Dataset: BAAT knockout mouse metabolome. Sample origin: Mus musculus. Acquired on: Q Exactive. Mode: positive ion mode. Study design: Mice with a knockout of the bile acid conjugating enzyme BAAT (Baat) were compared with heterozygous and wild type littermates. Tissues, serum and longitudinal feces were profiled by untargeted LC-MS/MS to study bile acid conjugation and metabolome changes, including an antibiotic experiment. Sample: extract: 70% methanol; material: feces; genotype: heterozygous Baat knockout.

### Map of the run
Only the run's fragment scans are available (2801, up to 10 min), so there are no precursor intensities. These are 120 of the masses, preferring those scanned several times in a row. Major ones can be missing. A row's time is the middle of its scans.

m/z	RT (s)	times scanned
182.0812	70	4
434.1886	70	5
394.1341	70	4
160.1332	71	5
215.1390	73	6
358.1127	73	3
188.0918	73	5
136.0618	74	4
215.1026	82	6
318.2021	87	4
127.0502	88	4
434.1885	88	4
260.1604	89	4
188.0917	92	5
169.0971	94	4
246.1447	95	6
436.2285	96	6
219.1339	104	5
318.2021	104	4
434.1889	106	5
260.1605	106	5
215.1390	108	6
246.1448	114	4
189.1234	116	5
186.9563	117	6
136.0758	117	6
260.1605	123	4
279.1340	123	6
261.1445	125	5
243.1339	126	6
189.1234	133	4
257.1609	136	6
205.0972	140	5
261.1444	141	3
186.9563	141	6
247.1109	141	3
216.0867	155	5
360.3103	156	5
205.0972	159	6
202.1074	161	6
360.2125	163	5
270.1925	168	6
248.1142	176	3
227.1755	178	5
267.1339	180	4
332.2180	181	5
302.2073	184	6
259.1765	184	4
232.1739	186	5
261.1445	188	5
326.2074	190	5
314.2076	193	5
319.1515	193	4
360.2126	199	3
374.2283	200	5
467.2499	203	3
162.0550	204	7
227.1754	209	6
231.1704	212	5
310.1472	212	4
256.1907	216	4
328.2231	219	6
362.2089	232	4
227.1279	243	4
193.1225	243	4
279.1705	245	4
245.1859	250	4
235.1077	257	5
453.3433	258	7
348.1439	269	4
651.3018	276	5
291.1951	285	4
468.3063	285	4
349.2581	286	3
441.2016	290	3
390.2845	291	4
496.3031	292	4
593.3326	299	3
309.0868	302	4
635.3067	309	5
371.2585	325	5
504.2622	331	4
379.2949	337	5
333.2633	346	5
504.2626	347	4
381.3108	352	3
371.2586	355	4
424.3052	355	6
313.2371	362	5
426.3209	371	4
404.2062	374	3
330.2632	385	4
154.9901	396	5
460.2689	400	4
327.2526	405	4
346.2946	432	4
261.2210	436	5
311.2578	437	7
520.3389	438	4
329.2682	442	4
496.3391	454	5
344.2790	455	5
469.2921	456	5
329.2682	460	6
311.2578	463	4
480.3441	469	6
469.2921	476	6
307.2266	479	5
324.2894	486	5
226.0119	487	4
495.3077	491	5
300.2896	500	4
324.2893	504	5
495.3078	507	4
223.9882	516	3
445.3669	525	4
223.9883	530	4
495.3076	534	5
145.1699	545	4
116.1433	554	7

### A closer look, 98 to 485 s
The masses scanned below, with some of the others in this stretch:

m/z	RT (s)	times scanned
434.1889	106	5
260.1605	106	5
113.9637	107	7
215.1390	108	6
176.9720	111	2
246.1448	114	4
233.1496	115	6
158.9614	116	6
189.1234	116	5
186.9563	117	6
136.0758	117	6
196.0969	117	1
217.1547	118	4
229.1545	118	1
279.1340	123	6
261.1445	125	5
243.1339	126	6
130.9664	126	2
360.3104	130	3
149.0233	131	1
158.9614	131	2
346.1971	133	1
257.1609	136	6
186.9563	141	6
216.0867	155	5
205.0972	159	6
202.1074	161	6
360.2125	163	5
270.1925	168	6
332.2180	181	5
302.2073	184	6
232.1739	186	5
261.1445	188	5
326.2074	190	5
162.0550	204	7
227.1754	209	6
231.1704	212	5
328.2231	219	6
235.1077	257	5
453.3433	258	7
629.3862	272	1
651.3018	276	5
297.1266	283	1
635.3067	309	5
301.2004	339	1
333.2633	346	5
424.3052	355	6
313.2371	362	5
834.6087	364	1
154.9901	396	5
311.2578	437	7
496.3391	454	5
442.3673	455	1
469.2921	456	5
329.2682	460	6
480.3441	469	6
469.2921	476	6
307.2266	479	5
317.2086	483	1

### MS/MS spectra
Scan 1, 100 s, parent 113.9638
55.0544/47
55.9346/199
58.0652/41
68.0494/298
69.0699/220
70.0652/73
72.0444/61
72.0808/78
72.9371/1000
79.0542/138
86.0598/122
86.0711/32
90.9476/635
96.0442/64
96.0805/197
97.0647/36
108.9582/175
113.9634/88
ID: Reads as iron adduct ion (FeC2H4NO+).

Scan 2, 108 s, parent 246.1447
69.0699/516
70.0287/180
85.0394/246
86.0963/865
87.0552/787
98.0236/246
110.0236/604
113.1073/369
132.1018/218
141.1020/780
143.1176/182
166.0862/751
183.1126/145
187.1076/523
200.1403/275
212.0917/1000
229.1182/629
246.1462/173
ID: C10H20N3O4+; most likely C10H19N3O4 as [M+H]+. No structure assigned. Likely class: Carboxylic acids and derivatives.
Possible structures for C10H19N3O4 [M+H]+ (probability):
Asparaginyl-Isoleucine, CCC(C)C(NC(=O)C(N)CC(N)=O)C(=O)O 18%
Asn-Leu, CC(C)CC(NC(=O)C(N)CC(N)=O)C(=O)O 4%
other 78%
Annotated peaks:
m/z 246.1462 precursor
m/z 229.1182 C10H17N2O4+
m/z 187.1076 C8H15N2O3+
m/z 183.1126 C9H15N2O2+
m/z 166.0862 C9H12NO2+
m/z 143.1176 C7H15N2O+
m/z 141.1020 C7H13N2O+
m/z 132.1018 C6H14NO2+
m/z 113.1073 C6H13N2+
m/z 110.0236 C5H4NO2+
m/z 98.0236 C4H4NO2+
m/z 87.0552 C3H7N2O+
m/z 86.0963 C5H12N+
m/z 85.0394 C3H5N2O+
m/z 70.0287 C3H4NO+
m/z 69.0699 C5H9+

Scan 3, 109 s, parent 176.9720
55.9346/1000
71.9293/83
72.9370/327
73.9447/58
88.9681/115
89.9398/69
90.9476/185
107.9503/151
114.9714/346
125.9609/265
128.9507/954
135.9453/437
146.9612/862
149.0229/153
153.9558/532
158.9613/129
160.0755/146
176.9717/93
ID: Likely inorganic or metal-containing ion.

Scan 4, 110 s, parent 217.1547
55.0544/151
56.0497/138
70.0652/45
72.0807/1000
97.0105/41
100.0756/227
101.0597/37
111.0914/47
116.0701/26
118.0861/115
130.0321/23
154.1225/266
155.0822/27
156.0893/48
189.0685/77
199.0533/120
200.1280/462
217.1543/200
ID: [M+H]+ of C10H20N2O3; best candidate, uncertain: 2-(5-aminopentanoylamino)-3-methylbutanoic acid, CC(C)C(NC(=O)CCCCN)C(=O)O. Likely class: Carboxylic acids and derivatives.
Possible structures for C10H20N2O3 [M+H]+ (probability):
2-(5-aminopentanoylamino)-3-methylbutanoic acid, CC(C)C(NC(=O)CCCCN)C(=O)O 62%
2-(5-aminopentanoylamino)pentanoic acid, CCCC(NC(=O)CCCCN)C(=O)O 5%
other 33%
Annotated peaks:
m/z 217.1543 precursor
m/z 200.1280 C10H18NO3+
m/z 154.1225 C9H16NO+
m/z 118.0861 C5H12NO2+
m/z 111.0914 C6H11N2+
m/z 100.0756 C5H10NO+
m/z 72.0807 C4H10N+
m/z 70.0652 C4H8N+
m/z 56.0497 C3H6N+
m/z 55.0544 C4H7+

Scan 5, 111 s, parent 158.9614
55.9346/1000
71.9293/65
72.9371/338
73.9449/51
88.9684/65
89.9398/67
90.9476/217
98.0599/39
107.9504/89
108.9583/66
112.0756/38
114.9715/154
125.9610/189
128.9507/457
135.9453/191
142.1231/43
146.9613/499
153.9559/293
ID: Likely salt cluster ion.

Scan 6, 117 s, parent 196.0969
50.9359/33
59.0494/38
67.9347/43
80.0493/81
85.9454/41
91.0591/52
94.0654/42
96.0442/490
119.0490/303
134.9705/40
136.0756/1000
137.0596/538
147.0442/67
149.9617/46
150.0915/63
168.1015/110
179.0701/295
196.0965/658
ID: [M+H]+ of C10H13NO3, probably Tyrosine methyl ester, COC(=O)C(N)Cc1ccc(O)cc1. Likely class: Carboxylic acids and derivatives.
Possible structures for C10H13NO3 [M+H]+ (probability):
Tyrosine methyl ester, COC(=O)C(N)Cc1ccc(O)cc1 86%
other 14%
Annotated peaks:
m/z 196.0965 precursor
m/z 179.0701 C10H11O3+
m/z 168.1015 C9H14NO2+
m/z 150.0915 C9H12NO+
m/z 147.0442 C9H7O2+
m/z 137.0596 C8H9O2+
m/z 136.0756 C8H10NO+ tyrosine immonium
m/z 119.0490 C8H7O+
m/z 96.0442 C5H6NO+
m/z 94.0654 C6H8N+
m/z 80.0493 C5H6N+

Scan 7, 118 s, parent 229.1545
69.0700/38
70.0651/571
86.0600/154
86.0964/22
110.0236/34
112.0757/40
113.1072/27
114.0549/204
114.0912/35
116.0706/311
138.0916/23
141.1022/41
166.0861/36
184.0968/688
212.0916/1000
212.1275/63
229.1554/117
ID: C11H21N2O3+; most likely C11H20N2O3 as [M+H]+. No structure assigned. Likely class: Carboxylic acids and derivatives.
Possible structures for C11H20N2O3 [M+H]+ (probability):
1-(6-aminohexanoyl)pyrrolidine-2-carboxylic acid, NCCCCCC(=O)N1CCCC1C(=O)O (in silico) 10%
other 90%
Annotated peaks:
m/z 229.1554 precursor
m/z 212.1275 C11H18NO3+
m/z 184.0968 C9H14NO3+
m/z 141.1022 C7H13N2O+
m/z 116.0706 C5H10NO2+
m/z 114.0549 C5H8NO2+
m/z 112.0757 C6H10NO+
m/z 86.0600 C4H8NO+
m/z 70.0651 C4H8N+

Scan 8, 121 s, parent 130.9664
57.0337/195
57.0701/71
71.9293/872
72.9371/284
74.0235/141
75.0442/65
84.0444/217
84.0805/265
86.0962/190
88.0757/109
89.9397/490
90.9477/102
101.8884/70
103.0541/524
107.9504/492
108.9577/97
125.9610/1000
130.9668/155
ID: Reads as iron adduct ion (FeC2H5NO2+).

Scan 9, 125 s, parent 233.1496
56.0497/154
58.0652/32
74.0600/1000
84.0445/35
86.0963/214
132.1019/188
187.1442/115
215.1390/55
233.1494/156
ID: C10H21N2O4+; most likely C10H20N2O4 as [M+H]+. No structure assigned. Likely class: Carboxylic acids and derivatives.
Annotated peaks:
m/z 233.1494 precursor
m/z 215.1390 C10H19N2O3+
m/z 187.1442 C9H19N2O2+
m/z 132.1019 C6H14NO2+
m/z 86.0963 C5H12N+
m/z 74.0600 C3H8NO+
m/z 56.0497 C3H6N+

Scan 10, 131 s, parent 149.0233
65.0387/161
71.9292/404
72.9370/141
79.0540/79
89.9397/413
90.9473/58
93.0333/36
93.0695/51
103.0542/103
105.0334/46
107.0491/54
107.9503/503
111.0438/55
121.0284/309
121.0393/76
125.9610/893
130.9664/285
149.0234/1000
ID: Likely inorganic or metal-containing ion.

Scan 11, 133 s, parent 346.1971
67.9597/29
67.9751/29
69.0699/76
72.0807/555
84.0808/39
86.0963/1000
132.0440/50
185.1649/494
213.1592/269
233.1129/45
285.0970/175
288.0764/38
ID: C15H28N3O6+; most likely C15H27N3O6 as [M+H]+. No structure assigned. Likely class: Polypeptides.
Annotated peaks:
m/z 233.1129 C9H17N2O5+
m/z 213.1592 C11H21N2O2+
m/z 185.1649 C10H21N2O+
m/z 132.0440 C8H6NO+
m/z 86.0963 C5H12N+
m/z 72.0807 C4H10N+
m/z 69.0699 C5H9+

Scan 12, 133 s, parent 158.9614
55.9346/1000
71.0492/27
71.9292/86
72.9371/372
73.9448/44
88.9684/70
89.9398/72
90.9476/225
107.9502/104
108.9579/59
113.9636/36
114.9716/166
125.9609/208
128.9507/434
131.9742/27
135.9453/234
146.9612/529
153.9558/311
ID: Likely salt cluster ion.

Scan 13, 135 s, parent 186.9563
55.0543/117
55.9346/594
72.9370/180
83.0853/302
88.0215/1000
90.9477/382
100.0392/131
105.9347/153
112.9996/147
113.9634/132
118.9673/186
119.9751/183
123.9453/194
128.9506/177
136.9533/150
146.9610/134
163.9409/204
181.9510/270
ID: Likely inorganic or metal-containing ion.

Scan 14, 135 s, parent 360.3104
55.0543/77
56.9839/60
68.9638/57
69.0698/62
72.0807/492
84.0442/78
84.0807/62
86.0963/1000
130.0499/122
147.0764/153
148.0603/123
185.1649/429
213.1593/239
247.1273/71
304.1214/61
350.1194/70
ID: Best ion formula, uncertain: C20H42NO4+. This spectrum alone may not be enough to confirm it.
Annotated peaks:
m/z 148.0603 C5H10NO4+
m/z 130.0499 C5H8NO3+
m/z 86.0963 C5H12N+
m/z 84.0807 C5H10N+
m/z 84.0442 C4H6NO+
m/z 72.0807 C4H10N+
m/z 69.0698 C5H9+
m/z 55.0543 C4H7+

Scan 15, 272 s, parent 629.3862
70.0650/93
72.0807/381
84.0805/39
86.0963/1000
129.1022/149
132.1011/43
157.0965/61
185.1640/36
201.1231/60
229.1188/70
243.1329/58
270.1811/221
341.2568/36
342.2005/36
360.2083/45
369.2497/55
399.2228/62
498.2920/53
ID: C29H53N6O9+; most likely C29H52N6O9 as [M+H]+. No structure assigned.
Annotated peaks:
m/z 498.2920 C23H40N5O7+
m/z 399.2228 C18H31N4O6+
m/z 369.2497 C18H33N4O4+
m/z 360.2083 C11H30N5O8+
m/z 270.1811 C13H24N3O3+
m/z 243.1329 C11H19N2O4+
m/z 201.1231 C9H17N2O3+
m/z 157.0965 C7H13N2O2+
m/z 132.1011 C6H14NO2+
m/z 129.1022 C6H13N2O+
m/z 86.0963 C5H12N+
m/z 72.0807 C4H10N+
m/z 70.0650 C4H8N+

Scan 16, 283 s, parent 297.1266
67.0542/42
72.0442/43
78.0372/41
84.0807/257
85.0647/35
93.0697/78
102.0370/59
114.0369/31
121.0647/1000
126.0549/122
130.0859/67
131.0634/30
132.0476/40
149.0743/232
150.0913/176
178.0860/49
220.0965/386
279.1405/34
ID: Best ion formula, uncertain: C14H21N2O3S+.
Annotated peaks:
m/z 220.0965 C12H14NO3+
m/z 178.0860 C10H12NO2+
m/z 150.0913 C9H12NO+
m/z 149.0743 C5H13N2OS+
m/z 132.0476 C5H10NOS+
m/z 130.0859 C6H12NO2+
m/z 126.0549 C6H8NO2+
m/z 121.0647 C8H9O+
m/z 102.0370 C4H8NS+
m/z 93.0697 C7H9+
m/z 84.0807 C5H10N+
m/z 78.0372 C2H8NS+
m/z 72.0442 C3H6NO+
m/z 67.0542 C5H7+

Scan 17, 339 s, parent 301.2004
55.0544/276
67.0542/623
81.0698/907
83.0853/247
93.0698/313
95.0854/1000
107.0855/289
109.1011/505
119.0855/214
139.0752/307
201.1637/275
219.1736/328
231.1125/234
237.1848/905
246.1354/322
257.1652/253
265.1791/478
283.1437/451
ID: C16H29O5+; most likely C16H28O5 as [M+H]+. No structure assigned.
Possible structures for C16H28O5 [M+H]+ (probability):
O=C(O)CCCCCCCC(=O)CCCCCCC(=O)O (in silico) 11%
other 89%
Annotated peaks:
m/z 265.1791 C16H25O3+
m/z 237.1848 C15H25O2+
m/z 219.1736 C15H23O+
m/z 201.1637 C15H21+
m/z 139.0752 C8H11O2+
m/z 119.0855 C9H11+
m/z 109.1011 C8H13+
m/z 107.0855 C8H11+
m/z 95.0854 C7H11+
m/z 93.0698 C7H9+
m/z 83.0853 C6H11+
m/z 81.0698 C6H9+
m/z 67.0542 C5H7+
m/z 55.0544 C4H7+

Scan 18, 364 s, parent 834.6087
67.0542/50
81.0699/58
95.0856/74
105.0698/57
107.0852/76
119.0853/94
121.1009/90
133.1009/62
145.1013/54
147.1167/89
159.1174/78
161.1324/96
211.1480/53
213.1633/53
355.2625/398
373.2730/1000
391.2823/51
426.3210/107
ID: [2M+NH4]+ of C24H40O5; best candidate, uncertain: cholic acid, CC(CCC(=O)O)C1CCC2C3C(O)CC4CC(O)CCC4(C)C3CC(O)C12C. Likely class: Steroids and steroid derivatives. Another ion of the same compound would help confirm this.
Annotated peaks:
m/z 426.3210 C24H44NO5+
m/z 373.2730 C24H37O3+
m/z 355.2625 C24H35O2+
m/z 213.1633 C16H21+
m/z 211.1480 C16H19+
m/z 161.1324 C12H17+
m/z 159.1174 C12H15+
m/z 147.1167 C11H15+
m/z 145.1013 C11H13+
m/z 133.1009 C10H13+
m/z 121.1009 C9H13+
m/z 119.0853 C9H11+
m/z 107.0852 C8H11+
m/z 105.0698 C8H9+
m/z 95.0856 C7H11+
m/z 81.0699 C6H9+
m/z 67.0542 C5H7+

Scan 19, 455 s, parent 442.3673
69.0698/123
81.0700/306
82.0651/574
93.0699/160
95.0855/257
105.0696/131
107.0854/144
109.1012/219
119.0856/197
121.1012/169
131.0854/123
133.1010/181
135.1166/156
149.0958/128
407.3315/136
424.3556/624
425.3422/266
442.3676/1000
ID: Ion formula C29H48NO2+; adduct and structure open.
Possible structures for C29H47NO2 [M+H]+ (probability):
C=C(C)C1CCC2(C=O)CCC3(N)C(CCC4C5(C)CCC(O)C(C)(C)C5CCC43C)C12 20%
CC1CCC2(C)CCC3(C)C(=CC(=O)C4C5(C)CCC(O)C(C)(N)C5CCC43C)C2C1C 9%
other 71%
Annotated peaks:
m/z 442.3676 precursor
m/z 425.3422 C29H45O2+
m/z 424.3556 C29H46NO+
m/z 407.3315 C29H43O+
m/z 149.0958 C10H13O+
m/z 135.1166 C10H15+
m/z 133.1010 C10H13+
m/z 131.0854 C10H11+
m/z 121.1012 C9H13+
m/z 119.0856 C9H11+
m/z 109.1012 C8H13+
m/z 107.0854 C8H11+
m/z 105.0696 C8H9+
m/z 95.0855 C7H11+
m/z 93.0699 C7H9+
m/z 82.0651 C5H8N+
m/z 81.0700 C6H9+
m/z 69.0698 C5H9+

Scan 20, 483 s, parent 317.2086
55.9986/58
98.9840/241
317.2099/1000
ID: Ion formula C18H30NaO3+; adduct and structure open. Another ion of the same compound would help confirm this.

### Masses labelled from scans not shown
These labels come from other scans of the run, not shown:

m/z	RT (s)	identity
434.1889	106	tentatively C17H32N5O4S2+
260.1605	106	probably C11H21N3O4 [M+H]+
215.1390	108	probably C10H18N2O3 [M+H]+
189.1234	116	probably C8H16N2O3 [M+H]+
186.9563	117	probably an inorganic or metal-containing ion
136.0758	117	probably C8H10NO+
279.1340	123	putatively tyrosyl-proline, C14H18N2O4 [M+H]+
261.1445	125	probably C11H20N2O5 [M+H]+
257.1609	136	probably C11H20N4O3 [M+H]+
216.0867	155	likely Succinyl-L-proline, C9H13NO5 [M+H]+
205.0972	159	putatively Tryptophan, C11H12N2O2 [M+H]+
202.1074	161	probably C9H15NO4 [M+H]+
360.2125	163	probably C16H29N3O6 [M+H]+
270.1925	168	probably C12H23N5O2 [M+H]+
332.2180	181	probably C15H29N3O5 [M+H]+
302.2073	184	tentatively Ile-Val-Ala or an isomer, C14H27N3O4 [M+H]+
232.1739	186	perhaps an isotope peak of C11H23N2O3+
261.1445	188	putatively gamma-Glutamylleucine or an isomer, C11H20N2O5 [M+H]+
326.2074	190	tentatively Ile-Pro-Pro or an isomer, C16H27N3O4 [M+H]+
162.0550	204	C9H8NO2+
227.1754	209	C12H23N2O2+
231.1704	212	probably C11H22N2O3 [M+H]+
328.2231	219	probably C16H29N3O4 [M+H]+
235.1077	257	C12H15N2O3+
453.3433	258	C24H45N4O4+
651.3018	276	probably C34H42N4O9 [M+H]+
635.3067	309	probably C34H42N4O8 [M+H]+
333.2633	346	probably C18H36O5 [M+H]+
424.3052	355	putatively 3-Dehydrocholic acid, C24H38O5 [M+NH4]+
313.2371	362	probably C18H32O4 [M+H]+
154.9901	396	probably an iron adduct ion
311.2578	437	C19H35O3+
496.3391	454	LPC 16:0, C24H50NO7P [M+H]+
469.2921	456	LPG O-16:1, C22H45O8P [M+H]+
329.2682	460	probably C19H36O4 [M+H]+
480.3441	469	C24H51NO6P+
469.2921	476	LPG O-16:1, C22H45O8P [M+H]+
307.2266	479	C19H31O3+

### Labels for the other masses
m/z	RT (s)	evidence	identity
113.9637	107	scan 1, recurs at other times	probably an iron adduct ion (perhaps background, or a peak's tail)
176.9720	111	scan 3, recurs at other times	probably an inorganic or metal-containing ion (perhaps background, or a peak's tail)
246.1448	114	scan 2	probably C10H19N3O4 [M+H]+
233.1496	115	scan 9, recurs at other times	probably C10H20N2O4 [M+H]+ (perhaps background, or a peak's tail)
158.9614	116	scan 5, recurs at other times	probably a salt cluster ion (perhaps background, or a peak's tail)
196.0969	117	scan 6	likely Tyrosine methyl ester, C10H13NO3 [M+H]+
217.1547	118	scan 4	tentatively 2-(5-aminopentanoylamino)-3-methylbutanoic acid, C10H20N2O3 [M+H]+
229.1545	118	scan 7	probably C11H20N2O3 [M+H]+
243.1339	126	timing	probably [M+H-H2O]+ of the molecule that gives 261.1445 (C11H20N2O5)
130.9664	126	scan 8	probably an iron adduct ion
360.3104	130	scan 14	tentatively C20H42NO4+
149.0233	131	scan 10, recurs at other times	probably an inorganic or metal-containing ion (perhaps background, or a peak's tail)
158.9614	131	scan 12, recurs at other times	probably a salt cluster ion (perhaps background, or a peak's tail)
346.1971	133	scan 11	probably C15H27N3O6 [M+H]+
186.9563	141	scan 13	probably an inorganic or metal-containing ion
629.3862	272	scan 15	probably C29H52N6O9 [M+H]+
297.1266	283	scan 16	tentatively C14H21N2O3S+
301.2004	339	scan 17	probably C16H28O5 [M+H]+
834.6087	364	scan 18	tentatively cholic acid, C24H40O5 [2M+NH4]+
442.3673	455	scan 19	C29H48NO2+
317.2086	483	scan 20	probably C18H30NaO3+

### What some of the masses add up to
- At 125 s, 2 masses probably come from one molecule, C11H20N2O5: 261.1445 [M+H]+ and 243.1339 [M+H-H2O]+.